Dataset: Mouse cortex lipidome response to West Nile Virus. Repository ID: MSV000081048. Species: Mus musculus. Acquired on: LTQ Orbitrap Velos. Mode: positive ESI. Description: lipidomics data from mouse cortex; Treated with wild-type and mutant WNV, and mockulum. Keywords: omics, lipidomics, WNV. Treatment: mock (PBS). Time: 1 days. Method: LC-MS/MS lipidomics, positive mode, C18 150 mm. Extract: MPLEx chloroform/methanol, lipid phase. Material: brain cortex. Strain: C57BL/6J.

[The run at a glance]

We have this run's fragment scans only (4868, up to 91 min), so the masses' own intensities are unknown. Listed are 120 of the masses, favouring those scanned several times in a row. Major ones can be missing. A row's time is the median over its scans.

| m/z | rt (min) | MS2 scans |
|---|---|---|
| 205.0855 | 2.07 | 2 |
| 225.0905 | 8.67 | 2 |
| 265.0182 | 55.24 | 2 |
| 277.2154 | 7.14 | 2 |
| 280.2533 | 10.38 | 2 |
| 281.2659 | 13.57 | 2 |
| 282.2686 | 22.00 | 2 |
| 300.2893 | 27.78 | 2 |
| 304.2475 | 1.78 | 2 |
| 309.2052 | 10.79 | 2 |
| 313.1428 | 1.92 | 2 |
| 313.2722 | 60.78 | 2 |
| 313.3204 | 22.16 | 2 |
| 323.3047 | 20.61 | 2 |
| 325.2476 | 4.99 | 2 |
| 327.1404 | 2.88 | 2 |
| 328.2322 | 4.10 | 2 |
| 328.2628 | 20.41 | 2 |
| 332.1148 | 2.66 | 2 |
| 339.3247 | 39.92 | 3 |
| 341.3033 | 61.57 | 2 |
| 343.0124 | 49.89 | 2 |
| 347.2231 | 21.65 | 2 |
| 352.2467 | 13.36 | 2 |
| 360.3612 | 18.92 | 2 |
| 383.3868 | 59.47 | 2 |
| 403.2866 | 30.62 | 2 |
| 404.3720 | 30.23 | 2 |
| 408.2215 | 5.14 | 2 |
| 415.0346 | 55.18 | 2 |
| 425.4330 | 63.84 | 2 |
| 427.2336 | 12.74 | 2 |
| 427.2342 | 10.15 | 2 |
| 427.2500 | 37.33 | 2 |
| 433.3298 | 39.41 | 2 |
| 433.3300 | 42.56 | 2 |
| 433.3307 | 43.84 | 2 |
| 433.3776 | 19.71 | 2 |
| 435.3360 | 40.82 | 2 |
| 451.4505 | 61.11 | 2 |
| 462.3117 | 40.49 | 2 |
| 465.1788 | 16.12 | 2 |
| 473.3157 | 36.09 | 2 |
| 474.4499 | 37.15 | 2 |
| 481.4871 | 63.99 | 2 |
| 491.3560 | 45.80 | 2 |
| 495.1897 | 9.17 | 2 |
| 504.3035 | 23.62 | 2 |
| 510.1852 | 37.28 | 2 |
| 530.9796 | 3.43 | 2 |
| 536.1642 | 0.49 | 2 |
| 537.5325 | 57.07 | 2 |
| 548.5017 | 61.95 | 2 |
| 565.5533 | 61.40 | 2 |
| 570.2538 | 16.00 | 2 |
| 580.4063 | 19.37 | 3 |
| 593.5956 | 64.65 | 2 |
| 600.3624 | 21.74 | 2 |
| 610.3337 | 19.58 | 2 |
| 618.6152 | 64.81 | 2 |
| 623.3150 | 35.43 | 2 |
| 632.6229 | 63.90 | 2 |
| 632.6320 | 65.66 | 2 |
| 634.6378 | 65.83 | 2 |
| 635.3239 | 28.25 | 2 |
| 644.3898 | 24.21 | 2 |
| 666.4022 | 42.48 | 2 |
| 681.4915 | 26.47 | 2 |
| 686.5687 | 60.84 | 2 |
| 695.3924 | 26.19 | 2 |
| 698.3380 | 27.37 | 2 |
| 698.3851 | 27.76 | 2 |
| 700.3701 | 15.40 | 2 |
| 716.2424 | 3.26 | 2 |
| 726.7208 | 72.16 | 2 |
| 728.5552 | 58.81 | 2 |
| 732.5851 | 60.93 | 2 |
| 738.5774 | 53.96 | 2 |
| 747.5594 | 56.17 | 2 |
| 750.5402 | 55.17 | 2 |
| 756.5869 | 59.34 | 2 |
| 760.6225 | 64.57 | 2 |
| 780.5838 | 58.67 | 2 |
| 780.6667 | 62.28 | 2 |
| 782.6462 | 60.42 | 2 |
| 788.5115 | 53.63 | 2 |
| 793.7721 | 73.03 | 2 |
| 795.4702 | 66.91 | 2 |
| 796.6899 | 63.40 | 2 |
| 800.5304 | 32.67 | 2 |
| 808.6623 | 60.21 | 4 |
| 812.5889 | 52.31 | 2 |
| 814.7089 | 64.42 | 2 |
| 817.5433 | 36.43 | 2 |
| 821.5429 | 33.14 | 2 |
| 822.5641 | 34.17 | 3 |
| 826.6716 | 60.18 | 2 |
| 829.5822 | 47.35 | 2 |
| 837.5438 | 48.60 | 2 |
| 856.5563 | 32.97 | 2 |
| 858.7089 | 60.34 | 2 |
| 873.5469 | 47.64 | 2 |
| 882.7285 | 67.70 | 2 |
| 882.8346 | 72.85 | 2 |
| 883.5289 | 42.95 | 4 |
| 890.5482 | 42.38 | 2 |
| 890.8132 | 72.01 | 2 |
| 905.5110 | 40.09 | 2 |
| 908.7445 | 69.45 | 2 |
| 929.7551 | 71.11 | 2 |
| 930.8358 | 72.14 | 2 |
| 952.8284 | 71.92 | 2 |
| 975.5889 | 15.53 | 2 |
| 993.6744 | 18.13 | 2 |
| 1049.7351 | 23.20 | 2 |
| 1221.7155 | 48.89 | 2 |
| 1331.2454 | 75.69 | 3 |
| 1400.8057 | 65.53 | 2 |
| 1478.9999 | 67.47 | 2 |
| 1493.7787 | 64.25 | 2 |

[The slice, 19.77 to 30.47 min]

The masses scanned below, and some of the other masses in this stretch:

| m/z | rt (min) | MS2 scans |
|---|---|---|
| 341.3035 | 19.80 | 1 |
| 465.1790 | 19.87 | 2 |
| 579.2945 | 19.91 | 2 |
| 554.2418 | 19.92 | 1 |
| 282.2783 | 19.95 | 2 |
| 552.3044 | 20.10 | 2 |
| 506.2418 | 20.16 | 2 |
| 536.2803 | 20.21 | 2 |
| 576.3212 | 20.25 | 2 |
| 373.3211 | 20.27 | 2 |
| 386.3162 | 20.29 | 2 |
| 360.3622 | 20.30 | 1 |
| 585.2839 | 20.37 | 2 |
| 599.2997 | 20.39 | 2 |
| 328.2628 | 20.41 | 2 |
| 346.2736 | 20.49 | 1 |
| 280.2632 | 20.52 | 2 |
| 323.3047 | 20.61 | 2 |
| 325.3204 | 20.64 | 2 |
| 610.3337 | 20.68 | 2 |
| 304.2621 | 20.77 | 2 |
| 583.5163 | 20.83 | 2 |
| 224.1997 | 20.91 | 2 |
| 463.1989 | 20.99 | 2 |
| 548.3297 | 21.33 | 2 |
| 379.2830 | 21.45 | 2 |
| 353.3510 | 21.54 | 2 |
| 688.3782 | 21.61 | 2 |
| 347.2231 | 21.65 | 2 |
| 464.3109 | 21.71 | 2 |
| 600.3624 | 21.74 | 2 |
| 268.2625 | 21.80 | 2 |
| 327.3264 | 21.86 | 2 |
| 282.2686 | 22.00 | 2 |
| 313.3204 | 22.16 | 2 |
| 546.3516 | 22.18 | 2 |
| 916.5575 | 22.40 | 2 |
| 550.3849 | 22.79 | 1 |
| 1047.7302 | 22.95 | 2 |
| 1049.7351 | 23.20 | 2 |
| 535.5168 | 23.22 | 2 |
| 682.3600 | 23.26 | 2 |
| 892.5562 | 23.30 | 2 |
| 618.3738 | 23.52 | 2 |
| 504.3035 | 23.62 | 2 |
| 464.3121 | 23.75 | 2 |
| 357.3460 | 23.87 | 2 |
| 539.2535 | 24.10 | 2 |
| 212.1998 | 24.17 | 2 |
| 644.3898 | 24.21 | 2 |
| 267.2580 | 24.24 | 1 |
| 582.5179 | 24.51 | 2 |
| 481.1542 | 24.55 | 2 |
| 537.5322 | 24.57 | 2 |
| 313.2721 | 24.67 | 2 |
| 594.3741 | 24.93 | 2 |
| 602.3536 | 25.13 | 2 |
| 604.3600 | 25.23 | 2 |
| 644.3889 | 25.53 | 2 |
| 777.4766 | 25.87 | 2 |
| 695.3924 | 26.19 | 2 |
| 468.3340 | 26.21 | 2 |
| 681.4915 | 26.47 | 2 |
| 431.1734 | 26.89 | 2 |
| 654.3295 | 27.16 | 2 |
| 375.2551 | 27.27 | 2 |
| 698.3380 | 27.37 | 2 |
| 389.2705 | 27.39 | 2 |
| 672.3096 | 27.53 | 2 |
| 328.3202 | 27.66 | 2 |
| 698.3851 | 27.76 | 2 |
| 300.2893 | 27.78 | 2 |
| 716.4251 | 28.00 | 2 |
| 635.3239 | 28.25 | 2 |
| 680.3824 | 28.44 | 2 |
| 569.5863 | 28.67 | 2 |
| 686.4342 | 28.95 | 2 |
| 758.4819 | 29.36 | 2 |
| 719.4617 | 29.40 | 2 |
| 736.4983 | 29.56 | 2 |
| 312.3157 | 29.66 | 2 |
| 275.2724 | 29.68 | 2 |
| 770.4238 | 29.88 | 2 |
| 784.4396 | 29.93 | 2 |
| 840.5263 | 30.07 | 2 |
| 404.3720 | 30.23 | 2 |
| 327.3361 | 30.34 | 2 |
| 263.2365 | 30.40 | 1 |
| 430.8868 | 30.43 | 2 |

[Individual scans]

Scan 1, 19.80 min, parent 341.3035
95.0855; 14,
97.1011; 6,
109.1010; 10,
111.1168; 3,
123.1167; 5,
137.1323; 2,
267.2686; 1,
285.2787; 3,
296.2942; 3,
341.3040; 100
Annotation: Probably MG 18:0, C21H42O4, as [M+H-H2O]+.
Annotated peaks: 341.3040 precursor; 285.2787 C18H37O2+ (loss of C3H4O); 267.2686 C18H35O+ (loss of C3H6O2); 137.1323 C10H17+; 123.1167 C9H15+; 111.1168 C8H15+; 109.1010 C8H13+; 97.1011 C7H13+; 95.0855 C7H11+

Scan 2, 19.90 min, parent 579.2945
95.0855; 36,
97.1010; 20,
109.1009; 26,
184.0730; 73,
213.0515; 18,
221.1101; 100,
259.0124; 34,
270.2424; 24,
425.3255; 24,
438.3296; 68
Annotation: Fragments with one fitting formula: 109.1009 C8H13+, 97.1010 C7H13+, 95.0855 C7H11+. Formula: undetermined. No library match.

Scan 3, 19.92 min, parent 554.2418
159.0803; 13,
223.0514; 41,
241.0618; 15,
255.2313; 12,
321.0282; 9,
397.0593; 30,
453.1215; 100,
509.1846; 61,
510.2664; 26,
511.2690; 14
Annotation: Mass differences fit C2H7N to 509.1846. Ranked ion formulas (unconfirmed): C27H42NO7P2+, score 0.13. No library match.

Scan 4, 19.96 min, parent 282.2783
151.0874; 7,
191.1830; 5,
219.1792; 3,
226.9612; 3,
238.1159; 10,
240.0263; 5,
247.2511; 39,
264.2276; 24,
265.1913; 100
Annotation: Tentative composition C18H36NO+. A better scan would help confirm this. Some main peaks are unassigned, so the spectrum may be mixed.

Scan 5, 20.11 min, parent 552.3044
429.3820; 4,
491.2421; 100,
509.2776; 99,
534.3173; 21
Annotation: Composition C27H48NNaO7P+; not identified further. A better scan would help confirm this. Some main peaks are unassigned, so the spectrum may be mixed.

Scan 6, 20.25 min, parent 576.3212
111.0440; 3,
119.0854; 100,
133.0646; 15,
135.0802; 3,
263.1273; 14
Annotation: Ranked ion formulas (unconfirmed): C24H50NO14+, score 0.53; C35H47NO4P+, score 0.13. The first would be C24H46O14 as [M+NH4]+. Under C24H50NO14+: fragments: 263.1273 C15H19O4+, 133.0646 C9H9O+, 119.0854 C9H11+. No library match.

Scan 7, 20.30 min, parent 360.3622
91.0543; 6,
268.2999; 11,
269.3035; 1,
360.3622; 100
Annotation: [M]+ of C25H46N: Cetalkonium, CCCCCCCCCCCCCCCC[N+](C)(C)Cc1ccccc1, or an isomer much like it.
Annotated peaks: 360.3622 precursor; 268.2999 C18H38N+ (loss of C7H8); 91.0543 C7H7+
Possible structures for C25H46N [M]+ (probability): Cetalkonium, CCCCCCCCCCCCCCCC[N+](C)(C)Cc1ccccc1, p=0.48; other, p=0.52

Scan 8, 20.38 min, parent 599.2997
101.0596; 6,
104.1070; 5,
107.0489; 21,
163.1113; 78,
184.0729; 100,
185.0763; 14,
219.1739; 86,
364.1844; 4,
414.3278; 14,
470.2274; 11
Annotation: Fragments with one fitting formula: 104.1070 C5H14NO+, 101.0596 C5H9O2+. Formula: undetermined. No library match.

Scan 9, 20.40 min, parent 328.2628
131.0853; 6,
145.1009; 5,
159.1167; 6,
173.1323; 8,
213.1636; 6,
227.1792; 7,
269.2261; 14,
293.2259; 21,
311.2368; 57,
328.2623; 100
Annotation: Tentative composition C22H34NO+.
Annotated peaks: 328.2623 precursor; 311.2368 C22H31O+ (loss of NH3); 293.2259 C22H29+ (loss of H2O + NH3); 269.2261 C20H29+ (loss of C2H5NO); 227.1792 C17H23+ (loss of C5H11NO); 213.1636 C16H21+ (loss of C6H13NO); 173.1323 C13H17+ (loss of C9H17NO); 159.1167 C12H15+ (loss of C10H19NO); 145.1009 C11H13+ (loss of C11H21NO); 131.0853 C10H11+ (loss of C12H23NO)

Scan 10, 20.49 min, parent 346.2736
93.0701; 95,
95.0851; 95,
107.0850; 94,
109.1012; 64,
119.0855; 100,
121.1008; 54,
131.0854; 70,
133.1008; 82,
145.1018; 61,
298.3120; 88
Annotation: Composition C22H36NO2+; not identified further.
Annotated peaks: 145.1018 C11H13+; 133.1008 C10H13+; 131.0854 C10H11+; 121.1008 C9H13+; 119.0855 C9H11+; 109.1012 C8H13+; 107.0850 C8H11+; 95.0851 C7H11+; 93.0701 C7H9+

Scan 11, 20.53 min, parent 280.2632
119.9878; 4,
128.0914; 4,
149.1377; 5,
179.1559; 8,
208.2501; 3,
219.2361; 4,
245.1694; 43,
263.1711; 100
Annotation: Tentative composition C18H34NO+. A better scan would help confirm this. Some main peaks are unassigned, so the spectrum may be mixed.

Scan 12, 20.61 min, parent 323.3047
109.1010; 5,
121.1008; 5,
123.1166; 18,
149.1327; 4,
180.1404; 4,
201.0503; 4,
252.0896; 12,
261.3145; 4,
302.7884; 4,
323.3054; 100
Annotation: Tentative composition C20H39N2O+.
Annotated peaks: 323.3054 precursor; 149.1327 C11H17+ (loss of C9H22N2O); 123.1166 C9H15+; 121.1008 C9H13+; 109.1010 C8H13+
Possible structures for C20H38N2O [M+H]+ (probability): CC1=C(CCN2CCN(C(C)C)C(CCO)C2)C(C)(C)CCC1, p=0.29; N-[(Z)-2-aminoethenyl]octadec-9-enamide, CCCCCCCCC=CCCCCCCCC(=O)NC=CN, p=0.03; other, p=0.68

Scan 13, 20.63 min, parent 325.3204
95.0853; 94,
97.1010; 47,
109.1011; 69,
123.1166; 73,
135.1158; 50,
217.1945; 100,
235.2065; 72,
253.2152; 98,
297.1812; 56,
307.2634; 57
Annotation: Fragments with one fitting formula: 123.1166 C9H15+, 109.1011 C8H13+, 97.1010 C7H13+, 95.0853 C7H11+. Formula: undetermined. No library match.

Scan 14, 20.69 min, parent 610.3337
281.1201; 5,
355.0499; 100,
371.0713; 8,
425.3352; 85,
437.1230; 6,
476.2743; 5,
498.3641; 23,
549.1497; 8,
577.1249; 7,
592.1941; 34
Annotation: Likely siloxane background ion. A better scan would help confirm this.

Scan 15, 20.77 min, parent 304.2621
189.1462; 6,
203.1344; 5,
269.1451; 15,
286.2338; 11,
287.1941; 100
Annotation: Composition C20H34NO+; not identified further. A better scan would help confirm this. Some main peaks are unassigned, so the spectrum may be mixed.

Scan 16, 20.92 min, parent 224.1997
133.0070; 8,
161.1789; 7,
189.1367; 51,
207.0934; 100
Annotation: Tentative composition C14H26NO+. Some main peaks are unassigned, so the spectrum may be mixed.

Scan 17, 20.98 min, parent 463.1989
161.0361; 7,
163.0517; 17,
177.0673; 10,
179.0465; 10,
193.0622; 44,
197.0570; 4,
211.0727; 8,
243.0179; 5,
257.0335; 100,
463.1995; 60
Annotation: Ranked ion formulas (unconfirmed): C21H37O7P2+, score 0.18. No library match.

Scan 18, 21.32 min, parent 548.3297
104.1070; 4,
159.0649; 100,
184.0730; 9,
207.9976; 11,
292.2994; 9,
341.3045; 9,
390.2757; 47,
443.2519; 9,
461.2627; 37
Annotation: Ranked ion formulas (unconfirmed): C25H52NNaO8P+, score 0.67; C29H46N3O7+, score 0.09. The first would be C25H52NO8P as [M+Na]+. Under C25H52NNaO8P+: fragments: 461.2627 C21H43NaO7P+, 443.2519 C21H41NaO6P+, 341.3045 C21H41O3+, 292.2994 C20H38N+, 207.9976 C3H8NNaO6P+, 159.0649 C7H11O4+, 104.1070 C5H14NO+. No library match.

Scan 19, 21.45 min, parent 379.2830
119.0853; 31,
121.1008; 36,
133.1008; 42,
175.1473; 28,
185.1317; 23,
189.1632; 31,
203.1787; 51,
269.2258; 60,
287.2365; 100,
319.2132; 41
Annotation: Likely formula C23H38O4 ([M+H]+, ion C23H39O4+). Class: Glycerolipids.
Annotated peaks: 287.2365 C20H31O+ (loss of C3H8O3); 269.2258 C20H29+; 203.1787 C15H23+ (loss of C8H16O4); 189.1632 C14H21+ (loss of C9H18O4); 185.1317 C14H17+; 175.1473 C13H19+; 133.1008 C10H13+; 121.1008 C9H13+; 119.0853 C9H11+

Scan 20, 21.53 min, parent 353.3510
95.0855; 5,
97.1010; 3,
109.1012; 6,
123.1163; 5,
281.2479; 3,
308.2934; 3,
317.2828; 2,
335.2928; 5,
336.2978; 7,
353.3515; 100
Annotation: Mass differences fit C2H7N to 308.2934. Fragments with one fitting formula: 123.1163 C9H15+, 109.1012 C8H13+, 97.1010 C7H13+, 95.0855 C7H11+. Formula: undetermined. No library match.

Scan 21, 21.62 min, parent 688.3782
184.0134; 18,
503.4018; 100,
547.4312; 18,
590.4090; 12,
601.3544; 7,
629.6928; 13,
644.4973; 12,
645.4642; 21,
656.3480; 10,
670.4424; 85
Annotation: Composition C34H59NO11P+; not identified further. A better scan would help confirm this.

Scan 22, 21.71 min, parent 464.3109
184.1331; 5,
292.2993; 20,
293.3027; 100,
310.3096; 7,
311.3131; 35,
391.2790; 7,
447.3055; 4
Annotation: Composition C23H47NO6P+; not identified further.

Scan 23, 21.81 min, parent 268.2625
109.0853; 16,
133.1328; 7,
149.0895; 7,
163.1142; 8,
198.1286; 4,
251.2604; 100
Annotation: Tentative composition C17H34NO+.

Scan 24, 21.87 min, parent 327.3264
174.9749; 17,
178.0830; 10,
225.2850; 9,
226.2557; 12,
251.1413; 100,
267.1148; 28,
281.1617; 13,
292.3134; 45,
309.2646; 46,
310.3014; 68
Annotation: Tentative composition C21H43O2+. A better scan would help confirm this.

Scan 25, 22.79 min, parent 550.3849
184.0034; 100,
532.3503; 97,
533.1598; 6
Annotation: Tentative composition C28H57NO7P+.

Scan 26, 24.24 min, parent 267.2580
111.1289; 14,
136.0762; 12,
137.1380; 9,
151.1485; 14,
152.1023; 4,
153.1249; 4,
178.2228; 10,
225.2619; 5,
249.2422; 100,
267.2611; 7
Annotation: Formula: undetermined. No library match.

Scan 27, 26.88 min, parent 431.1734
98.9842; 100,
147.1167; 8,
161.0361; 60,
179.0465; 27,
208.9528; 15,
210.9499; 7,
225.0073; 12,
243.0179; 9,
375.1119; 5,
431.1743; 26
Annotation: Tentative composition C20H33O6P2+.

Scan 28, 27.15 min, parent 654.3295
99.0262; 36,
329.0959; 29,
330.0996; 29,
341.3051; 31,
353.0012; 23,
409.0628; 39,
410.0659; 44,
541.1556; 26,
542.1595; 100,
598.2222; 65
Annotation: Formula: undetermined. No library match.

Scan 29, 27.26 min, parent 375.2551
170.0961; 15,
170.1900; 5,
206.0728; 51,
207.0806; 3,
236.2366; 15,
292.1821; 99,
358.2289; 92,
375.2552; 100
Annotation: Mass differences fit NH3 to 358.2289. Fragments with one fitting formula: 170.0961 C12H12N+. Ranked ion formulas (unconfirmed): C23H36ClN2+, score 0.13. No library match.

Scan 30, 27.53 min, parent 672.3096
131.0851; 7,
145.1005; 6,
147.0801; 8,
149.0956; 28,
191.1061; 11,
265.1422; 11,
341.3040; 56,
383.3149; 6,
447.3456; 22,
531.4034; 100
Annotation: Fragments with one fitting formula: 145.1005 C11H13+, 131.0851 C10H11+. Formula: undetermined. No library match.

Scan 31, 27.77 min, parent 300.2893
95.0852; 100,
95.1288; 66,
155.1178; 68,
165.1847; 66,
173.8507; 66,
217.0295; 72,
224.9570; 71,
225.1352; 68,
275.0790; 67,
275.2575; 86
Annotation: Tentative composition C18H38NO2+.

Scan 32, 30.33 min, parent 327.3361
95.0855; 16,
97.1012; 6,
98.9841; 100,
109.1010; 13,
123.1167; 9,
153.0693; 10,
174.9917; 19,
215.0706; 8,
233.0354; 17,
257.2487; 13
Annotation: Fragments with one fitting formula: 123.1167 C9H15+, 109.1010 C8H13+, 97.1012 C7H13+, 95.0855 C7H11+. Formula: undetermined. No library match.

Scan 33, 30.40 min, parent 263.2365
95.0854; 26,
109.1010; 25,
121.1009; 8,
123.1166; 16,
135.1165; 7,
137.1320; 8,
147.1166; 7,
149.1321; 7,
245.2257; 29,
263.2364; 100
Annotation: Composition C18H31O+; not identified further.
Annotated peaks: 263.2364 precursor; 245.2257 C18H29+ (loss of H2O); 149.1321 C11H17+ (loss of C7H14O); 147.1166 C11H15+ (loss of C7H16O); 137.1320 C10H17+ (loss of C8H14O); 135.1165 C10H15+ (loss of C8H16O); 123.1166 C9H15+ (loss of C9H16O); 121.1009 C9H13+ (loss of C9H18O); 109.1010 C8H13+ (loss of C10H18O); 95.0854 C7H11+ (loss of C11H20O)

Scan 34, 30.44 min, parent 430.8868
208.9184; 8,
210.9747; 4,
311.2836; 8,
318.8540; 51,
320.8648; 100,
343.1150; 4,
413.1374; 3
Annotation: Likely inorganic or metal-containing ion. A better scan would help confirm this.

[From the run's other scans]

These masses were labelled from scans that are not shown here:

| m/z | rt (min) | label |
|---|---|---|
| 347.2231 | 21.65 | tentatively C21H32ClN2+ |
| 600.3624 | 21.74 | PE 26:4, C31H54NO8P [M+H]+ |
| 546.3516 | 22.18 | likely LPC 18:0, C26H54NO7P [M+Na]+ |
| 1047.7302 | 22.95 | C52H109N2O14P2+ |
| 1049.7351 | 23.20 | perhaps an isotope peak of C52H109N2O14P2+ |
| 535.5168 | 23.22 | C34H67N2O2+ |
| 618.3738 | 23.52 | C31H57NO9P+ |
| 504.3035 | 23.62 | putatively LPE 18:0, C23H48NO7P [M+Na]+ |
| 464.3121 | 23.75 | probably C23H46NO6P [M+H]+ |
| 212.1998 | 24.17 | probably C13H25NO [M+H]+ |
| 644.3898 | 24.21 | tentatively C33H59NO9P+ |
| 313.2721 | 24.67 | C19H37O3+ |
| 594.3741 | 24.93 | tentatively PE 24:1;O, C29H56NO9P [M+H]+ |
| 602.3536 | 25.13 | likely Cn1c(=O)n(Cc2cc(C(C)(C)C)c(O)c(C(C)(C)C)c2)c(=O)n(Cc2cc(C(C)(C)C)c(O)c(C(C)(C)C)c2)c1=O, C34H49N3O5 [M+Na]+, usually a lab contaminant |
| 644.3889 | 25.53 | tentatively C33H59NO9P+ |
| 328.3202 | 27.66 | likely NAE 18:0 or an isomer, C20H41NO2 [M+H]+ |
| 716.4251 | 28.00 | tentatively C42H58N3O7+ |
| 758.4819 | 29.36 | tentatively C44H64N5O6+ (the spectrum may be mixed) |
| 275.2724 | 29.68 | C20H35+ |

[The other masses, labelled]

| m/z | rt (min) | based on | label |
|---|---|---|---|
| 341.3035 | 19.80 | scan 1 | likely MG 18:0, C21H42O4 [M+H-H2O]+ |
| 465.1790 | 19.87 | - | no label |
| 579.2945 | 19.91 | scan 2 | no label |
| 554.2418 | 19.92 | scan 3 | no label |
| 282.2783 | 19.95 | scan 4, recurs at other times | tentatively C18H36NO+ (the spectrum may be mixed) (perhaps background, or a peak's tail) |
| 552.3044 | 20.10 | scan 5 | probably C27H48NNaO7P+ (the spectrum may be mixed) |
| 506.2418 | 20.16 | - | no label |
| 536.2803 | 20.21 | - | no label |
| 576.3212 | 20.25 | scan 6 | no label |
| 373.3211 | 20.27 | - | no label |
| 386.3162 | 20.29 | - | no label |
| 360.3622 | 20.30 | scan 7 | Cetalkonium or an isomer, C25H46N [M]+, usually a lab contaminant |
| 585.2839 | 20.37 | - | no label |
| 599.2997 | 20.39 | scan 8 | no label |
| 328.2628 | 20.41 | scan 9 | tentatively C22H34NO+ |
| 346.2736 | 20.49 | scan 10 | C22H36NO2+ |
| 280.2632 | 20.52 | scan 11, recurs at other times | tentatively C18H34NO+ (the spectrum may be mixed) (perhaps background, or a peak's tail) |
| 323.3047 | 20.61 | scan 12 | tentatively C20H39N2O+ |
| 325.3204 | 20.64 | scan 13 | no label |
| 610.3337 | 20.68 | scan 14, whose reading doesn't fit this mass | no label |
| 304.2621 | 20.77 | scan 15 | probably C20H34NO+ (the spectrum may be mixed) |
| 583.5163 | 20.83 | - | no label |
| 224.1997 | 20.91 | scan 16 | tentatively C14H26NO+ (the spectrum may be mixed) |
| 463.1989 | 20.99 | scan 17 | no label |
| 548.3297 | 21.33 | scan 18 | no label |
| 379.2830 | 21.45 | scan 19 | probably C23H38O4 [M+H]+ |
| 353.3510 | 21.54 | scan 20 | no label |
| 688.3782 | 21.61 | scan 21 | probably C34H59NO11P+ |
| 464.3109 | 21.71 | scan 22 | probably C23H47NO6P+ |
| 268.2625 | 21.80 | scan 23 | tentatively C17H34NO+ |
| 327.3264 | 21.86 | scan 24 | tentatively C21H43O2+ |
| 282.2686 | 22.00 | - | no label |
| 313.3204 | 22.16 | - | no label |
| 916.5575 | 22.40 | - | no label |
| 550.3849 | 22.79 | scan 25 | tentatively C28H57NO7P+ |
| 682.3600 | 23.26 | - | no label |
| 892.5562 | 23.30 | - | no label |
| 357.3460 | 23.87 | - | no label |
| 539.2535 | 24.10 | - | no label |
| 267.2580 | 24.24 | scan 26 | no label |
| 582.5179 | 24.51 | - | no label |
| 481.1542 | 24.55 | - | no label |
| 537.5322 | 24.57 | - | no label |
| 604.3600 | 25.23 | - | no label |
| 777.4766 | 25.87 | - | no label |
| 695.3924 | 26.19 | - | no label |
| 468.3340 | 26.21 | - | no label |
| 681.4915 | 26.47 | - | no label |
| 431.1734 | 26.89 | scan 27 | tentatively C20H33O6P2+ |
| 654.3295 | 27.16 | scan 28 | no label |
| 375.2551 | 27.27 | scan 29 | no label |
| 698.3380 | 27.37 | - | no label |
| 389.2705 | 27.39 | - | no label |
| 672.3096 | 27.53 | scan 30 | no label |
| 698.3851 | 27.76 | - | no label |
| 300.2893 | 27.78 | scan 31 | tentatively C18H38NO2+ |
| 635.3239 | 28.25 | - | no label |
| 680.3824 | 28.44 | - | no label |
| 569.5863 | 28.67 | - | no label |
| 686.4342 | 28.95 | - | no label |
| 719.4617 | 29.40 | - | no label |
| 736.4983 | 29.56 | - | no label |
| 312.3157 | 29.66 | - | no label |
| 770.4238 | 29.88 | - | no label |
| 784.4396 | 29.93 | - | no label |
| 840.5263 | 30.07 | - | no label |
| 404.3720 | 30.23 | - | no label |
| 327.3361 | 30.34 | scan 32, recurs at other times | no label (perhaps background, or a peak's tail) |
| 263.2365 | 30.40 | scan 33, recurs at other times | C18H31O+ (perhaps background, or a peak's tail) |
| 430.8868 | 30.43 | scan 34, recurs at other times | probably an inorganic or metal-containing ion (perhaps background, or a peak's tail) |